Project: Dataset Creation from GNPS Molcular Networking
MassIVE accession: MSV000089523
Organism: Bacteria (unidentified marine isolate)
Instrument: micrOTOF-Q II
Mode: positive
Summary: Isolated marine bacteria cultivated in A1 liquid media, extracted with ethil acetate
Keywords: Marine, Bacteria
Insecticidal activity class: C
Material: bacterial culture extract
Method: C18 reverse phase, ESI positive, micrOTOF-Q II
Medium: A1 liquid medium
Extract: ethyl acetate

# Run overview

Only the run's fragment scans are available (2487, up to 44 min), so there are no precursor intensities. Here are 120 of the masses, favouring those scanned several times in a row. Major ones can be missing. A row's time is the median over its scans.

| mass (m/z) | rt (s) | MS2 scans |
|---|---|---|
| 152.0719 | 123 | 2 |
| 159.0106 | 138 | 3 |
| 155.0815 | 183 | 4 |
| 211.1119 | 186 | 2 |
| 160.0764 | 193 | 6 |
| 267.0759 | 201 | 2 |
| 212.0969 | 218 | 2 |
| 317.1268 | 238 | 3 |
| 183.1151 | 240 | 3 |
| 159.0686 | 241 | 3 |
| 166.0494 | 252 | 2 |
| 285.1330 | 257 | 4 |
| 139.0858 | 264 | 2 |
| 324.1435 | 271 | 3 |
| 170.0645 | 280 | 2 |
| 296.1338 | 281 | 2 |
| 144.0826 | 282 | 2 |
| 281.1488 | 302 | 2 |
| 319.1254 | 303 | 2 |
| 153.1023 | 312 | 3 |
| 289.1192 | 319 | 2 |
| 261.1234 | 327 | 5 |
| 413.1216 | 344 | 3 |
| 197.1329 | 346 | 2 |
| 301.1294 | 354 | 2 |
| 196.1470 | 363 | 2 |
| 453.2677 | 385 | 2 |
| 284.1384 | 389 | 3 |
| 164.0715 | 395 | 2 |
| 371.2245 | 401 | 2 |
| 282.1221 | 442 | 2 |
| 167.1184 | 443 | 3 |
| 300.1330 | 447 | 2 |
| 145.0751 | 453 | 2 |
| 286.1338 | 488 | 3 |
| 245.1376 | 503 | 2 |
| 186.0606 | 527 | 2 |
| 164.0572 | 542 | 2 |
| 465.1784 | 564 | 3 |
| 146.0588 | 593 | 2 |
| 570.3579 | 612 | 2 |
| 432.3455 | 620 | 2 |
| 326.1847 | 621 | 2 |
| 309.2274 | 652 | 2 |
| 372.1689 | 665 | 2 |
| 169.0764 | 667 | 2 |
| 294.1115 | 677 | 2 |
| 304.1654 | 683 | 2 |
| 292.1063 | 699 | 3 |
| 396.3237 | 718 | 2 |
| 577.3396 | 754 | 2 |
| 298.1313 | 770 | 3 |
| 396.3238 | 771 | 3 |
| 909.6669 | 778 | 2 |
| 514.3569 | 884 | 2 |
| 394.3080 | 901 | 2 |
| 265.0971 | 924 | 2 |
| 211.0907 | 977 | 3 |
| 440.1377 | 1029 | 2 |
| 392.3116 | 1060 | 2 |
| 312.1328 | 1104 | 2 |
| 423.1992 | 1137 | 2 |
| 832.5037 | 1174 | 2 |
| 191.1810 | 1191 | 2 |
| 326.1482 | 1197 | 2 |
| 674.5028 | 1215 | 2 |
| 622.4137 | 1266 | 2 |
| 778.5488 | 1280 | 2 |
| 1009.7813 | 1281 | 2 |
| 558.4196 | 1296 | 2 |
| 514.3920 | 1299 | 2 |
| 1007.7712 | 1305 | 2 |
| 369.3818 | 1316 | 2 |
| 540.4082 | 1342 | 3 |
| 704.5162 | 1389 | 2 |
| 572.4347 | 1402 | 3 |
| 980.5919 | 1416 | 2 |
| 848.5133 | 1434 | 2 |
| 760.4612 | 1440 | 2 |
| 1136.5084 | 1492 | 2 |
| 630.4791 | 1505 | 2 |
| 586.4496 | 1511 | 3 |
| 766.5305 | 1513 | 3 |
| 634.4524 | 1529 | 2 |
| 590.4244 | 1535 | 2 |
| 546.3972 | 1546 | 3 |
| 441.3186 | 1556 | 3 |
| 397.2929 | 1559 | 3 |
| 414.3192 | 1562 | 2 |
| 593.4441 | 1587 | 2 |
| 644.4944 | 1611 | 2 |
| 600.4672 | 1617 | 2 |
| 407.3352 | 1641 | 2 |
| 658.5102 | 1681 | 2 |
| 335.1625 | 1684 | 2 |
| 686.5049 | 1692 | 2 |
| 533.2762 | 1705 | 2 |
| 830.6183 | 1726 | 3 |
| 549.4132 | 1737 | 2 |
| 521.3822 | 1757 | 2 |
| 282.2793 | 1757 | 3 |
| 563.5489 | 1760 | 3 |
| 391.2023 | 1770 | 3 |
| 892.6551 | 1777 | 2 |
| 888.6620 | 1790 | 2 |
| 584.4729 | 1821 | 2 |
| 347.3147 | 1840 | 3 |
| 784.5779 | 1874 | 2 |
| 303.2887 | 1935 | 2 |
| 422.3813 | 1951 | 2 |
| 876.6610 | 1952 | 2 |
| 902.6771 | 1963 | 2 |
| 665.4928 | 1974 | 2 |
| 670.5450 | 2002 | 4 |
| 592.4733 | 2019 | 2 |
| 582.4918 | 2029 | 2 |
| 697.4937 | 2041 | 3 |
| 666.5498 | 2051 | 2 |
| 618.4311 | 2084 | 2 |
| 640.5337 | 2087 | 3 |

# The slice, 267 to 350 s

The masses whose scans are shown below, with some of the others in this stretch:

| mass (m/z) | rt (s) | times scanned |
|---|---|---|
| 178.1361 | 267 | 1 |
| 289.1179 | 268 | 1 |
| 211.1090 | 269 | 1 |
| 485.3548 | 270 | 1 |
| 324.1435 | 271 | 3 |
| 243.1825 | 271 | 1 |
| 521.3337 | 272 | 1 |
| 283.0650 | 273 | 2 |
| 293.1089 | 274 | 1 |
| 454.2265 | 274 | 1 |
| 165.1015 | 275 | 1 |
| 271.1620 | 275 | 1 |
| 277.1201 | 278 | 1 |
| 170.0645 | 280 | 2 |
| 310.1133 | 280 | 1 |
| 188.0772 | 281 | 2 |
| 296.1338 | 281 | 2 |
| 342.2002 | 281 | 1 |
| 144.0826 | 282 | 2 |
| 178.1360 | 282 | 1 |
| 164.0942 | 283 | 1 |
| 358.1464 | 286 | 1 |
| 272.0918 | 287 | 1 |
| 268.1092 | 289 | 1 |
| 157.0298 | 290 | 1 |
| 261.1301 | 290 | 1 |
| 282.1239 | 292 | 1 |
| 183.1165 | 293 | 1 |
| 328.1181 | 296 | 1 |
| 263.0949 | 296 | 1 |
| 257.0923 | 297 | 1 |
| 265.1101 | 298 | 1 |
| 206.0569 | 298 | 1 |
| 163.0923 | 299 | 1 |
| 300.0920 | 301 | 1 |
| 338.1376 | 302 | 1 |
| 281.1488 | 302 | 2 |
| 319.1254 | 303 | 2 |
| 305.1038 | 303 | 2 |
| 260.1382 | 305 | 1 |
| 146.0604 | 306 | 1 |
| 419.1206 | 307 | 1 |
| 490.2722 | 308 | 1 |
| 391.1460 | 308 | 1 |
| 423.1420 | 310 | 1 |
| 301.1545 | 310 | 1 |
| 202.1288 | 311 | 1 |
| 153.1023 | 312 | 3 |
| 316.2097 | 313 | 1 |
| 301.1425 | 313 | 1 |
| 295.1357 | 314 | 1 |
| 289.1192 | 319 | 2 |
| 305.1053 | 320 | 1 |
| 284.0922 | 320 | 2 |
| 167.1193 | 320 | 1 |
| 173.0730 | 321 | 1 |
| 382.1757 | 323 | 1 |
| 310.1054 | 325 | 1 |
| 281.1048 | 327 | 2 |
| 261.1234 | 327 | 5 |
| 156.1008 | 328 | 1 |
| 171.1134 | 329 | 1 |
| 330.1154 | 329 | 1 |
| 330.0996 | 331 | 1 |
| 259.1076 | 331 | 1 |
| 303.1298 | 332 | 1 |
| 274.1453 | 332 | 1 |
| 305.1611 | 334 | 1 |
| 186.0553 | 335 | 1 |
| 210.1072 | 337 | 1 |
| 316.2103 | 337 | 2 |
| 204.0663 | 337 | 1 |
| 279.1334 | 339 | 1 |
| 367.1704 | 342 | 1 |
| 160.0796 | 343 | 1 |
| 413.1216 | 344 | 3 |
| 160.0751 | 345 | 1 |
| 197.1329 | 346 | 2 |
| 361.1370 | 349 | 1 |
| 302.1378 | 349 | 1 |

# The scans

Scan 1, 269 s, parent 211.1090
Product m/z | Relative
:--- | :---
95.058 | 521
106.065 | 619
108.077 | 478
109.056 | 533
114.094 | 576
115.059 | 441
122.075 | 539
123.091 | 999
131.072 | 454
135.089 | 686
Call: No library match. Tentative formulas, best first: C10H15N2O3+ 0.09.

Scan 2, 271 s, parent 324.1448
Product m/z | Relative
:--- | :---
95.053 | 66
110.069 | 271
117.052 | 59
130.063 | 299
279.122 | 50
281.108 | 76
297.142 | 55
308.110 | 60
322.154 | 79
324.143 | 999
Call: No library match. Formula: undetermined. Losses from the precursor: CH3NO to 279.122. Fragments with one fitting formula: 117.052 C5H9O3+.

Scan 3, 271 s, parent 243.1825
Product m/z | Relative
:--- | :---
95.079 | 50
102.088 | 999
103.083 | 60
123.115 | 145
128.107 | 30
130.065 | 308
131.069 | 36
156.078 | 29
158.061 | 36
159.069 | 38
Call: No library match. Tentative formulas, best first: C11H23N4O2+ 0.17.

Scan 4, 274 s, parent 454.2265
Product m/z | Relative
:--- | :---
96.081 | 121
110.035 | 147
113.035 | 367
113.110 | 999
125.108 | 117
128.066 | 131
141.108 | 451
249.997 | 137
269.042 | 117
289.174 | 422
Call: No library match. Formula: undetermined. Fragments with one fitting formula: 125.108 C7H13N2+, 96.081 C6H10N+.

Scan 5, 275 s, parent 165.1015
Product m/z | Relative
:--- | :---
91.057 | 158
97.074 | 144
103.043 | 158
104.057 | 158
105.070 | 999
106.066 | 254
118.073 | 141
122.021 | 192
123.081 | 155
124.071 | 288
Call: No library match. Tentative formulas, best first: C9H13N2O+ 0.16.

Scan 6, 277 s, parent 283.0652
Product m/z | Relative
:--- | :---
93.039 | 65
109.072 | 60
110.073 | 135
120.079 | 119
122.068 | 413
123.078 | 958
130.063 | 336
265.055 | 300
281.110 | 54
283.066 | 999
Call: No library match. Tentative formulas, best first: C10H11N4O6+ 0.08. Losses from the precursor: H2O to 265.055.

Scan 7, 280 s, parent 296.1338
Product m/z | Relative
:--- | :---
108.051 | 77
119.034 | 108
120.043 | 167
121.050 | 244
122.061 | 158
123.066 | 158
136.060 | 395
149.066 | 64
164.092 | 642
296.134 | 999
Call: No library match. Formula: undetermined. Losses from the precursor: C5H8O4 to 164.092.

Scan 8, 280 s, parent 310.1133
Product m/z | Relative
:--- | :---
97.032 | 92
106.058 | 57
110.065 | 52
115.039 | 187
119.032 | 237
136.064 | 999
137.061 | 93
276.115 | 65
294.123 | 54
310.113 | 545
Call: Ion C12H16N5O5+, likely [M+H]+ of C12H15N5O5; structure open. Estimated probability 0.82. Likely class: Purine nucleosides.
Peak assignments:
- 115.039 = C5H7O3+
- 137.061 = C8H9O2+
- 310.113 = precursor
Ranked candidates for C12H15N5O5 [M+H]+:
- CC(=O)OCC1OC(n2cnc3c(N)ncnc32)C(O)C1O 0.14
- CC(=O)OC1C(O)C(CO)OC1n1cnc2c(N)ncnc21 0.13
- Nc1ncnc2c1ncn2C1OC(CO)C(O)C1OCC=O 0.11
- CCOC(=O)C1OC(n2cnc3c(N)ncnc32)C(O)C1O 0.07
- Nc1ncnc2c1ncn2C1OC(CCC(=O)O)C(O)C1O 0.03
- not listed 0.52

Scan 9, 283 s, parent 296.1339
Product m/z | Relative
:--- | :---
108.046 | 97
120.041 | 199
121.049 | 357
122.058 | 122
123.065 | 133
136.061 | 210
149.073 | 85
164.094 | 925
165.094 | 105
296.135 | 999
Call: Tentative composition C12H18N5O4+. A better scan would help confirm this. Estimated probability 0.54.
Peak assignments:
- 122.058 = C7H8NO+
- 296.135 = precursor
Ranked candidates for C12H17N5O4 [M+H]+:
- N6,N6-Dimethyladenosine, CN(C)c1ncnc2c1ncn2C1OC(CO)C(O)C1O 0.34
- not listed 0.66

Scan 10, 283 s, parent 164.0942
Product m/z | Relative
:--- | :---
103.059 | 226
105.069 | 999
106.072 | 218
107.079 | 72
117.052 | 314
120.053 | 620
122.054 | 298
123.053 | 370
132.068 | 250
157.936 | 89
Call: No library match. Formula: undetermined. Losses from the precursor: CH4O to 132.068.

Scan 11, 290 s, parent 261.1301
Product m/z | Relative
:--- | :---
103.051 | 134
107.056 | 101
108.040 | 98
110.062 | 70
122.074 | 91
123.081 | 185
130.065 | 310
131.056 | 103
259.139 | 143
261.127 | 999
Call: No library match. Formula: undetermined.

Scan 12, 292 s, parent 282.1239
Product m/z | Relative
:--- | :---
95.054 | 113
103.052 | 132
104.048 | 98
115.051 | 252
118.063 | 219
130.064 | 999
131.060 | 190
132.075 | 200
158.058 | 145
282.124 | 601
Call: Ion C16H16N3O2+, likely [M+H]+ of C16H15N3O2; structure open. Estimated probability 0.84.
Peak assignments:
- 103.052 = C8H7+
- 104.048 = C7H6N+
- 115.051 = C4H7N2O2+
- 118.063 = C8H8N+
- 130.064 = C9H8N+
- 131.060 = C8H7N2+
- 132.075 = C4H10N3O2+
- 158.058 = C10H8NO+
- 282.124 = precursor

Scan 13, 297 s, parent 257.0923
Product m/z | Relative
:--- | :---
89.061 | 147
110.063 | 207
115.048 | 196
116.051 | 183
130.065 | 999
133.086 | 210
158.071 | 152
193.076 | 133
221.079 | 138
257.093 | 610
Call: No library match. Formula: undetermined. Losses from the precursor: CH2O2 + H2O to 193.076. Fragments with one fitting formula: 115.048 C4H7N2O2+, 89.061 C4H9O2+.

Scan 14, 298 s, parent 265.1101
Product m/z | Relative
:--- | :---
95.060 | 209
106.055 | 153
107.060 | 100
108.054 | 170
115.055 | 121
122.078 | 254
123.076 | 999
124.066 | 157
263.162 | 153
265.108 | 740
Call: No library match. Formula: undetermined.

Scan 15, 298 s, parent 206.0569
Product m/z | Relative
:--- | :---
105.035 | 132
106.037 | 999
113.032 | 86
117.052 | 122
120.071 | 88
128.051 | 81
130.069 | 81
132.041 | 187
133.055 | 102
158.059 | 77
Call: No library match. Tentative formulas, best first: C9H8N3O3+ 0.60. Top candidate: [M+H]+ of C9H7N3O3. If C9H8N3O3+: peaks explained: 113.032 C4H5N2O2+, 105.035 C7H5O+.

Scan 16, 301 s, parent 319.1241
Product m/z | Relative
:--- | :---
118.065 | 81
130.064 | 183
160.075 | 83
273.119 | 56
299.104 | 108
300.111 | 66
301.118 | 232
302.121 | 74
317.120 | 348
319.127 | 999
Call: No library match. Formula: undetermined. Losses from the precursor: CH2O2 to 273.119.

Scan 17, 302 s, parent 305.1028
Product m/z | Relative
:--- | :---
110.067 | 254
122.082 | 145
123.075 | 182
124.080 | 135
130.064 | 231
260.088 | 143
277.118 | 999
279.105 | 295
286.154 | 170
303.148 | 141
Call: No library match. Formula: undetermined.

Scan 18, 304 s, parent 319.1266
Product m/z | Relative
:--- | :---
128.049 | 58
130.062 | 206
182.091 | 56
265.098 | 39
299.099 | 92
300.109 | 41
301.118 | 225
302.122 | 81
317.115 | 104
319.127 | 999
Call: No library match. Tentative formulas, best first: C16H19N2O5+ 0.52. Top candidate: [M+H]+ of C16H18N2O5. If C16H19N2O5+: peaks explained: 301.118 C16H17N2O4+, 265.098 C16H13N2O2+, 128.049 C9H6N+.

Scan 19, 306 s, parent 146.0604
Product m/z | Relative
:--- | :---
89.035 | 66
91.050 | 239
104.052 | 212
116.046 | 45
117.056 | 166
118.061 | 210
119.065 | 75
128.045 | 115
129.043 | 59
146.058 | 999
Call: Tentative composition C9H8NO+. A better scan would help confirm this.

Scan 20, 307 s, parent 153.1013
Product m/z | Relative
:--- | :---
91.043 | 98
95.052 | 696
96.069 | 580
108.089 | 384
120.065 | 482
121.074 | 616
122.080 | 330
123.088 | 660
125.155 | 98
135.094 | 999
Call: Tentative composition C8H13N2O+.

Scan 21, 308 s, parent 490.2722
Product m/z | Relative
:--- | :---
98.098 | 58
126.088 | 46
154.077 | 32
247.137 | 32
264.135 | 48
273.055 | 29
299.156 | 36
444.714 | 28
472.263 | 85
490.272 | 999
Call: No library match. Formula: undetermined. Losses from the precursor: H2O to 472.263.

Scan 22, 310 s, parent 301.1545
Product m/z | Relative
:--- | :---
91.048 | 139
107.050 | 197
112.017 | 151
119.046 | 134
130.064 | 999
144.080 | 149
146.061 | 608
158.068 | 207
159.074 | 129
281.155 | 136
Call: Tentative composition C17H21N2O3+. Estimated probability 0.60.
Peak assignments:
- 91.048 = C2H7N2O2+
- 107.050 = C7H7O+
- 119.046 = C3H7N2O3+
- 130.064 = C9H8N+
- 144.080 = C10H10N+
- 146.061 = C9H8NO+
- 159.074 = C6H11N2O3+

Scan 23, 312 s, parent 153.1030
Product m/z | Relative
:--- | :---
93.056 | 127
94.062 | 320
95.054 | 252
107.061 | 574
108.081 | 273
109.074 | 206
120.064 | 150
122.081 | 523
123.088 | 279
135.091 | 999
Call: Ion C8H13N2O+, likely [M+H]+ of C8H12N2O; structure open. Estimated probability 0.89.
Peak assignments:
- 107.061 = C6H7N2+ (C2H6O lost)
- 108.081 = C7H10N+ (CH3NO lost)
- 109.074 = C6H9N2+ (C2H4O lost)
- 135.091 = C8H11N2+ (H2O lost)
Ranked candidates for C8H12N2O [M+H]+:
- CCc1nccnc1CCO (in silico) 0.04
- CCc1cnc(CCO)cn1 (in silico) 0.04
- CCc1ncc(CO)nc1C (in silico) 0.03
- not listed 0.89

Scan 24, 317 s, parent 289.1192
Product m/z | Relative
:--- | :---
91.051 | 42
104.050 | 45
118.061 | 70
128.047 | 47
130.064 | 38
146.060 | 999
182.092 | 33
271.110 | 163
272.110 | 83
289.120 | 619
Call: Tentative composition C15H17N2O4+. Estimated probability 0.59.
Peak assignments:
- 91.051 = C2H7N2O2+
- 104.050 = C7H6N+
- 146.060 = C9H8NO+
- 289.120 = precursor

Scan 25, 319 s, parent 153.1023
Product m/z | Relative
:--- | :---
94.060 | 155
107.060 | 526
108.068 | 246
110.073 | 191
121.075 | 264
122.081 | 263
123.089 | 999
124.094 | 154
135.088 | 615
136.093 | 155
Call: Ion C8H13N2O+, likely [M+H]+ of C8H12N2O; structure open. A better scan would help confirm this. Estimated probability 0.83.
Peak assignments:
- 107.060 = C6H7N2+ (C2H6O lost)
- 121.075 = C7H9N2+ (CH4O lost)
- 123.089 = C7H11N2+ (CH2O lost)

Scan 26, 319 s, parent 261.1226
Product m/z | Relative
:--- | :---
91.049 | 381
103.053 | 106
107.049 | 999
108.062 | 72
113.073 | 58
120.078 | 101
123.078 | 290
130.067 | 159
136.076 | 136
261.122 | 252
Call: Ion C14H17N2O3+, likely [M+H]+ of C14H16N2O3; structure open. Estimated probability 0.92.
Peak assignments:
- 91.049 = C2H7N2O2+
- 103.053 = C8H7+
- 107.049 = C7H7O+
- 123.078 = C8H11O+
- 136.076 = C8H10NO+
- 261.122 = precursor
Ranked candidates for C14H16N2O3 [M+H]+:
- cyclo(tyrosyl-prolyl), O=C1NC(Cc2ccc(O)cc2)C(=O)N2CCCC12 0.18
- not listed 0.82

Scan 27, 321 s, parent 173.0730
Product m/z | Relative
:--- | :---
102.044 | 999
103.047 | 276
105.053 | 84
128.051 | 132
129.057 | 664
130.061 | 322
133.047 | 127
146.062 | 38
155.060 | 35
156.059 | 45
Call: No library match. Formula: undetermined. Losses from the precursor: CH3NO to 128.051.

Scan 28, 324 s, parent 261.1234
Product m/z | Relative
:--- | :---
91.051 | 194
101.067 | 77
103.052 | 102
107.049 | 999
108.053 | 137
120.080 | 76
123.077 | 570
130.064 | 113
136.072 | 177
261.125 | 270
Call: [M+H]+ of C14H16N2O3; probably cyclo(tyrosyl-prolyl), O=C1NC(Cc2ccc(O)cc2)C(=O)N2CCCC12 or a near isomer. Estimated probability 0.73.
Peak assignments:
- 91.051 = C2H7N2O2+
- 103.052 = C8H7+
- 107.049 = C7H7O+
- 120.080 = C8H10N+
- 123.077 = C3H11N2O3+
- 130.064 = C9H8N+

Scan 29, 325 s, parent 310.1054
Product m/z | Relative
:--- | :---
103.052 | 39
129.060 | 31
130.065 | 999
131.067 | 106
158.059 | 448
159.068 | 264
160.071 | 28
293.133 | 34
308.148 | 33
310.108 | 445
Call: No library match. Tentative formulas, best first: C13H16N3O6+ 0.26.

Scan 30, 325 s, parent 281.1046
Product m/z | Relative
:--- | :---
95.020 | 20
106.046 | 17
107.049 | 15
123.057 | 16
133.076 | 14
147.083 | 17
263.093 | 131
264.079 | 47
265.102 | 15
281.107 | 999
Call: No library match. Tentative formulas, best first: C10H18N4NaO2S+ 0.22; C12H17N4O2S+ 0.16. Losses from the precursor: H2O to 263.093.

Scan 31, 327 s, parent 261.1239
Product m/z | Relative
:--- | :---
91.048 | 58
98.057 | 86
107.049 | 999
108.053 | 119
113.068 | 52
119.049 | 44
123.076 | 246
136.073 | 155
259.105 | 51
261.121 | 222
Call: Tentative: cyclo(tyrosyl-prolyl) (C14H16N2O3, [M+H]+), O=C1C(Cc2ccc(O)cc2)N=C(O)C2CCCN12, or a close isomer.
Peak assignments:
- 107.049 = C7H7O+
- 119.049 = C8H7O+
- 136.073 = C8H10NO+
- 261.121 = precursor

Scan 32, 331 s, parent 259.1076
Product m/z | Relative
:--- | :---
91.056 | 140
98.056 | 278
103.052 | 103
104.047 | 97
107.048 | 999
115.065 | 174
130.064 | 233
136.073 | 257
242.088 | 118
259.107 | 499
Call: Ion C14H15N2O3+, likely [M+H]+ of C14H14N2O3; structure open. Estimated probability 0.83.
Peak assignments:
- 107.048 = C7H7O+
- 130.064 = C9H8N+
- 259.107 = precursor

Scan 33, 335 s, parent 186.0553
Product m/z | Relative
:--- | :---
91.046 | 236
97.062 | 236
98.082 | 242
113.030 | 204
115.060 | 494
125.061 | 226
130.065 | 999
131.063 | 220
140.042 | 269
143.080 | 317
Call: Ion formula C11H8NO2+; adduct and structure open. This ion alone may not settle the call. Much of the strong signal is not assigned to this ion.

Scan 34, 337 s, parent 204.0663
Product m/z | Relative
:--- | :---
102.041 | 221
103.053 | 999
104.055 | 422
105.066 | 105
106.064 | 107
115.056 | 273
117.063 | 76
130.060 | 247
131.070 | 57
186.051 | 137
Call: Ion C11H10NO3+, likely [M+H]+ of C11H9NO3; structure open. Much of the strong signal is not assigned to this ion.

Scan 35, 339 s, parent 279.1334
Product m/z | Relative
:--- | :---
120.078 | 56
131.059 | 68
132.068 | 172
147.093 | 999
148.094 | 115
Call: [M+H]+ of C14H18N2O4, probably alpha-ribazole, Cc1cc2ncn(C3OC(CO)C(O)C3O)c2cc1C. Estimated probability 0.81. Likely class: Nucleoside and nucleotide analogues.
Peak assignments:
- 120.078 = C8H10N+
- 131.059 = C8H7N2+
- 147.093 = C9H11N2+
Ranked candidates for C14H18N2O4 [M+H]+:
- alpha-ribazole, Cc1cc2ncn(C3OC(CO)C(O)C3O)c2cc1C 0.81
- not listed 0.19

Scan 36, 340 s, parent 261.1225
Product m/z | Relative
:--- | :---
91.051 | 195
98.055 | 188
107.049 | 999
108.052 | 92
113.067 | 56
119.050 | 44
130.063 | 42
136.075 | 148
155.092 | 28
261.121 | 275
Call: C14H16N2O3, [M+H]+: cyclo(tyrosyl-prolyl) or an isomer (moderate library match). O=C1C(Cc2ccc(O)cc2)N=C(O)C2CCCN12.
Peak assignments:
- 91.051 = C2H7N2O2+
- 107.049 = C7H7O+
- 119.050 = C8H7O+
- 136.075 = C8H10NO+
- 261.121 = precursor

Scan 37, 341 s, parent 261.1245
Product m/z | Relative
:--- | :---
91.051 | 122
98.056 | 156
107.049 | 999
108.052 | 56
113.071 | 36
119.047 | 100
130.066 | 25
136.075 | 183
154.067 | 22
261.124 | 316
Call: Tentative: cyclo(tyrosyl-prolyl) (C14H16N2O3, [M+H]+), O=C1C(Cc2ccc(O)cc2)N=C(O)C2CCCN12, or a close isomer. Class: Organic acids and derivatives > Carboxylic acids and derivatives.
Peak assignments:
- 91.051 = C2H7N2O2+
- 107.049 = C7H7O+
- 113.071 = C5H9N2O+
- 136.075 = C8H10NO+
- 261.124 = precursor

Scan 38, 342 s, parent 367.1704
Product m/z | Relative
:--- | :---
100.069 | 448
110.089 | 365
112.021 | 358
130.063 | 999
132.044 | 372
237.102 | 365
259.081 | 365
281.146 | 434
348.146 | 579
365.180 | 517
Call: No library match. Formula: undetermined.

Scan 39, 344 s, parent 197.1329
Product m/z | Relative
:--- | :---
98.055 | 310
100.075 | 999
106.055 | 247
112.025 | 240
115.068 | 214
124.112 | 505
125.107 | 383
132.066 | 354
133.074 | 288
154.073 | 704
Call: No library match. Formula: undetermined.

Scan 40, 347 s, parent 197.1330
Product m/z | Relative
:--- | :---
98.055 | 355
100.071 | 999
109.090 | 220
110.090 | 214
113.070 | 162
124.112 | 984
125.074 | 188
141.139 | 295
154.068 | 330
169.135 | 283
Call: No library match. Formula: undetermined.

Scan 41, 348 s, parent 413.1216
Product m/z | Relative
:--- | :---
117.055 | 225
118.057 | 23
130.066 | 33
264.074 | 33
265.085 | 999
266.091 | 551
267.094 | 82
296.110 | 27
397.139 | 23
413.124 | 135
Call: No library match. Formula: undetermined.

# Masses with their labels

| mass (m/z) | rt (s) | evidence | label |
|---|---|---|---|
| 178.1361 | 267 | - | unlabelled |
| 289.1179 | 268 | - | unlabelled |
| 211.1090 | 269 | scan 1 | unlabelled |
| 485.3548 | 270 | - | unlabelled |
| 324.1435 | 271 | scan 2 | unlabelled |
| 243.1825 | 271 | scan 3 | unlabelled |
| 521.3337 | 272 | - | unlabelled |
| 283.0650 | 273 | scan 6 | unlabelled |
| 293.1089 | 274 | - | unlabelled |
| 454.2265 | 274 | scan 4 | unlabelled |
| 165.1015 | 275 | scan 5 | unlabelled |
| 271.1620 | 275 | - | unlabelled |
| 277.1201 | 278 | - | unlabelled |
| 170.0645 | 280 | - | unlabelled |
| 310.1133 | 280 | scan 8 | probably C12H15N5O5 [M+H]+ |
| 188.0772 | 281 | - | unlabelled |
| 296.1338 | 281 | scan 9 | tentatively C12H18N5O4+ |
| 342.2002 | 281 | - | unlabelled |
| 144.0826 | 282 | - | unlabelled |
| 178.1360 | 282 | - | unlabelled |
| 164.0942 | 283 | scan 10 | unlabelled |
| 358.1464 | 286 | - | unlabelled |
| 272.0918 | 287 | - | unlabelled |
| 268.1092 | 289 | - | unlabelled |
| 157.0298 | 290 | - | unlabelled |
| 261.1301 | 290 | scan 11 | unlabelled |
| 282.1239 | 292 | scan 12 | probably C16H15N3O2 [M+H]+ |
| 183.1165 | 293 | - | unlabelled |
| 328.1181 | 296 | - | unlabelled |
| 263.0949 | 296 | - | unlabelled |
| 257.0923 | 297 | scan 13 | unlabelled |
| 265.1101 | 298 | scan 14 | unlabelled |
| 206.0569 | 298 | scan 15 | unlabelled |
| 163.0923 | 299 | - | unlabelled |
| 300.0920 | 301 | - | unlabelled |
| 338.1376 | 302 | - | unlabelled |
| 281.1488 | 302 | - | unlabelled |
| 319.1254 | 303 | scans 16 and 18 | unlabelled |
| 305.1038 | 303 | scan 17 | unlabelled |
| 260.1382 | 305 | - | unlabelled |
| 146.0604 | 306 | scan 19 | tentatively C9H8NO+ |
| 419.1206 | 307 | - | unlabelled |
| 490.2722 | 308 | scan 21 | unlabelled |
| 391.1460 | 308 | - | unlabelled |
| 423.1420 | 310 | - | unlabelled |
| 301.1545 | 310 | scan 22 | tentatively C17H21N2O3+ |
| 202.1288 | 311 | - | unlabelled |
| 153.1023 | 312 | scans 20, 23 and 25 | probably C8H12N2O [M+H]+ |
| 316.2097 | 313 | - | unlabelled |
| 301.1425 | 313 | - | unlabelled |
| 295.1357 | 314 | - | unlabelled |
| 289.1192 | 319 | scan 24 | tentatively C15H17N2O4+ |
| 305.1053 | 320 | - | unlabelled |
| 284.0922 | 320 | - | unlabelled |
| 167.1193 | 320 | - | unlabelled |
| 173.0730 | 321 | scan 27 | unlabelled |
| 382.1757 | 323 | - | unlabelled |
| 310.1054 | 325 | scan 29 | unlabelled |
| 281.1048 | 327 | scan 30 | unlabelled |
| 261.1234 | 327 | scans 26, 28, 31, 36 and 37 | likely cyclo(tyrosyl-prolyl) or an isomer, C14H16N2O3 [M+H]+ |
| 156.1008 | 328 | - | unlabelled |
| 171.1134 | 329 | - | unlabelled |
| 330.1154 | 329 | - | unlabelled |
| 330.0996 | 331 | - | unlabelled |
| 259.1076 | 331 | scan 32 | probably C14H14N2O3 [M+H]+ |
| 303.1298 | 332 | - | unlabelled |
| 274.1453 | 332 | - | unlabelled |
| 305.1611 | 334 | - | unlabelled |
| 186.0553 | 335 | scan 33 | probably C11H8NO2+ (the spectrum may be mixed) |
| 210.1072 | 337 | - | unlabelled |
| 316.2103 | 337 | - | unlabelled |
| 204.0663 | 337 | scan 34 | probably C11H9NO3 [M+H]+ (the spectrum may be mixed) |
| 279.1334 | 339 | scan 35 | likely alpha-ribazole, C14H18N2O4 [M+H]+ |
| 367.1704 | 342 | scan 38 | unlabelled |
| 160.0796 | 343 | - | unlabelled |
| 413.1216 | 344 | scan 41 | unlabelled |
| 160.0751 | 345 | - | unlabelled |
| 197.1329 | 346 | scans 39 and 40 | unlabelled |
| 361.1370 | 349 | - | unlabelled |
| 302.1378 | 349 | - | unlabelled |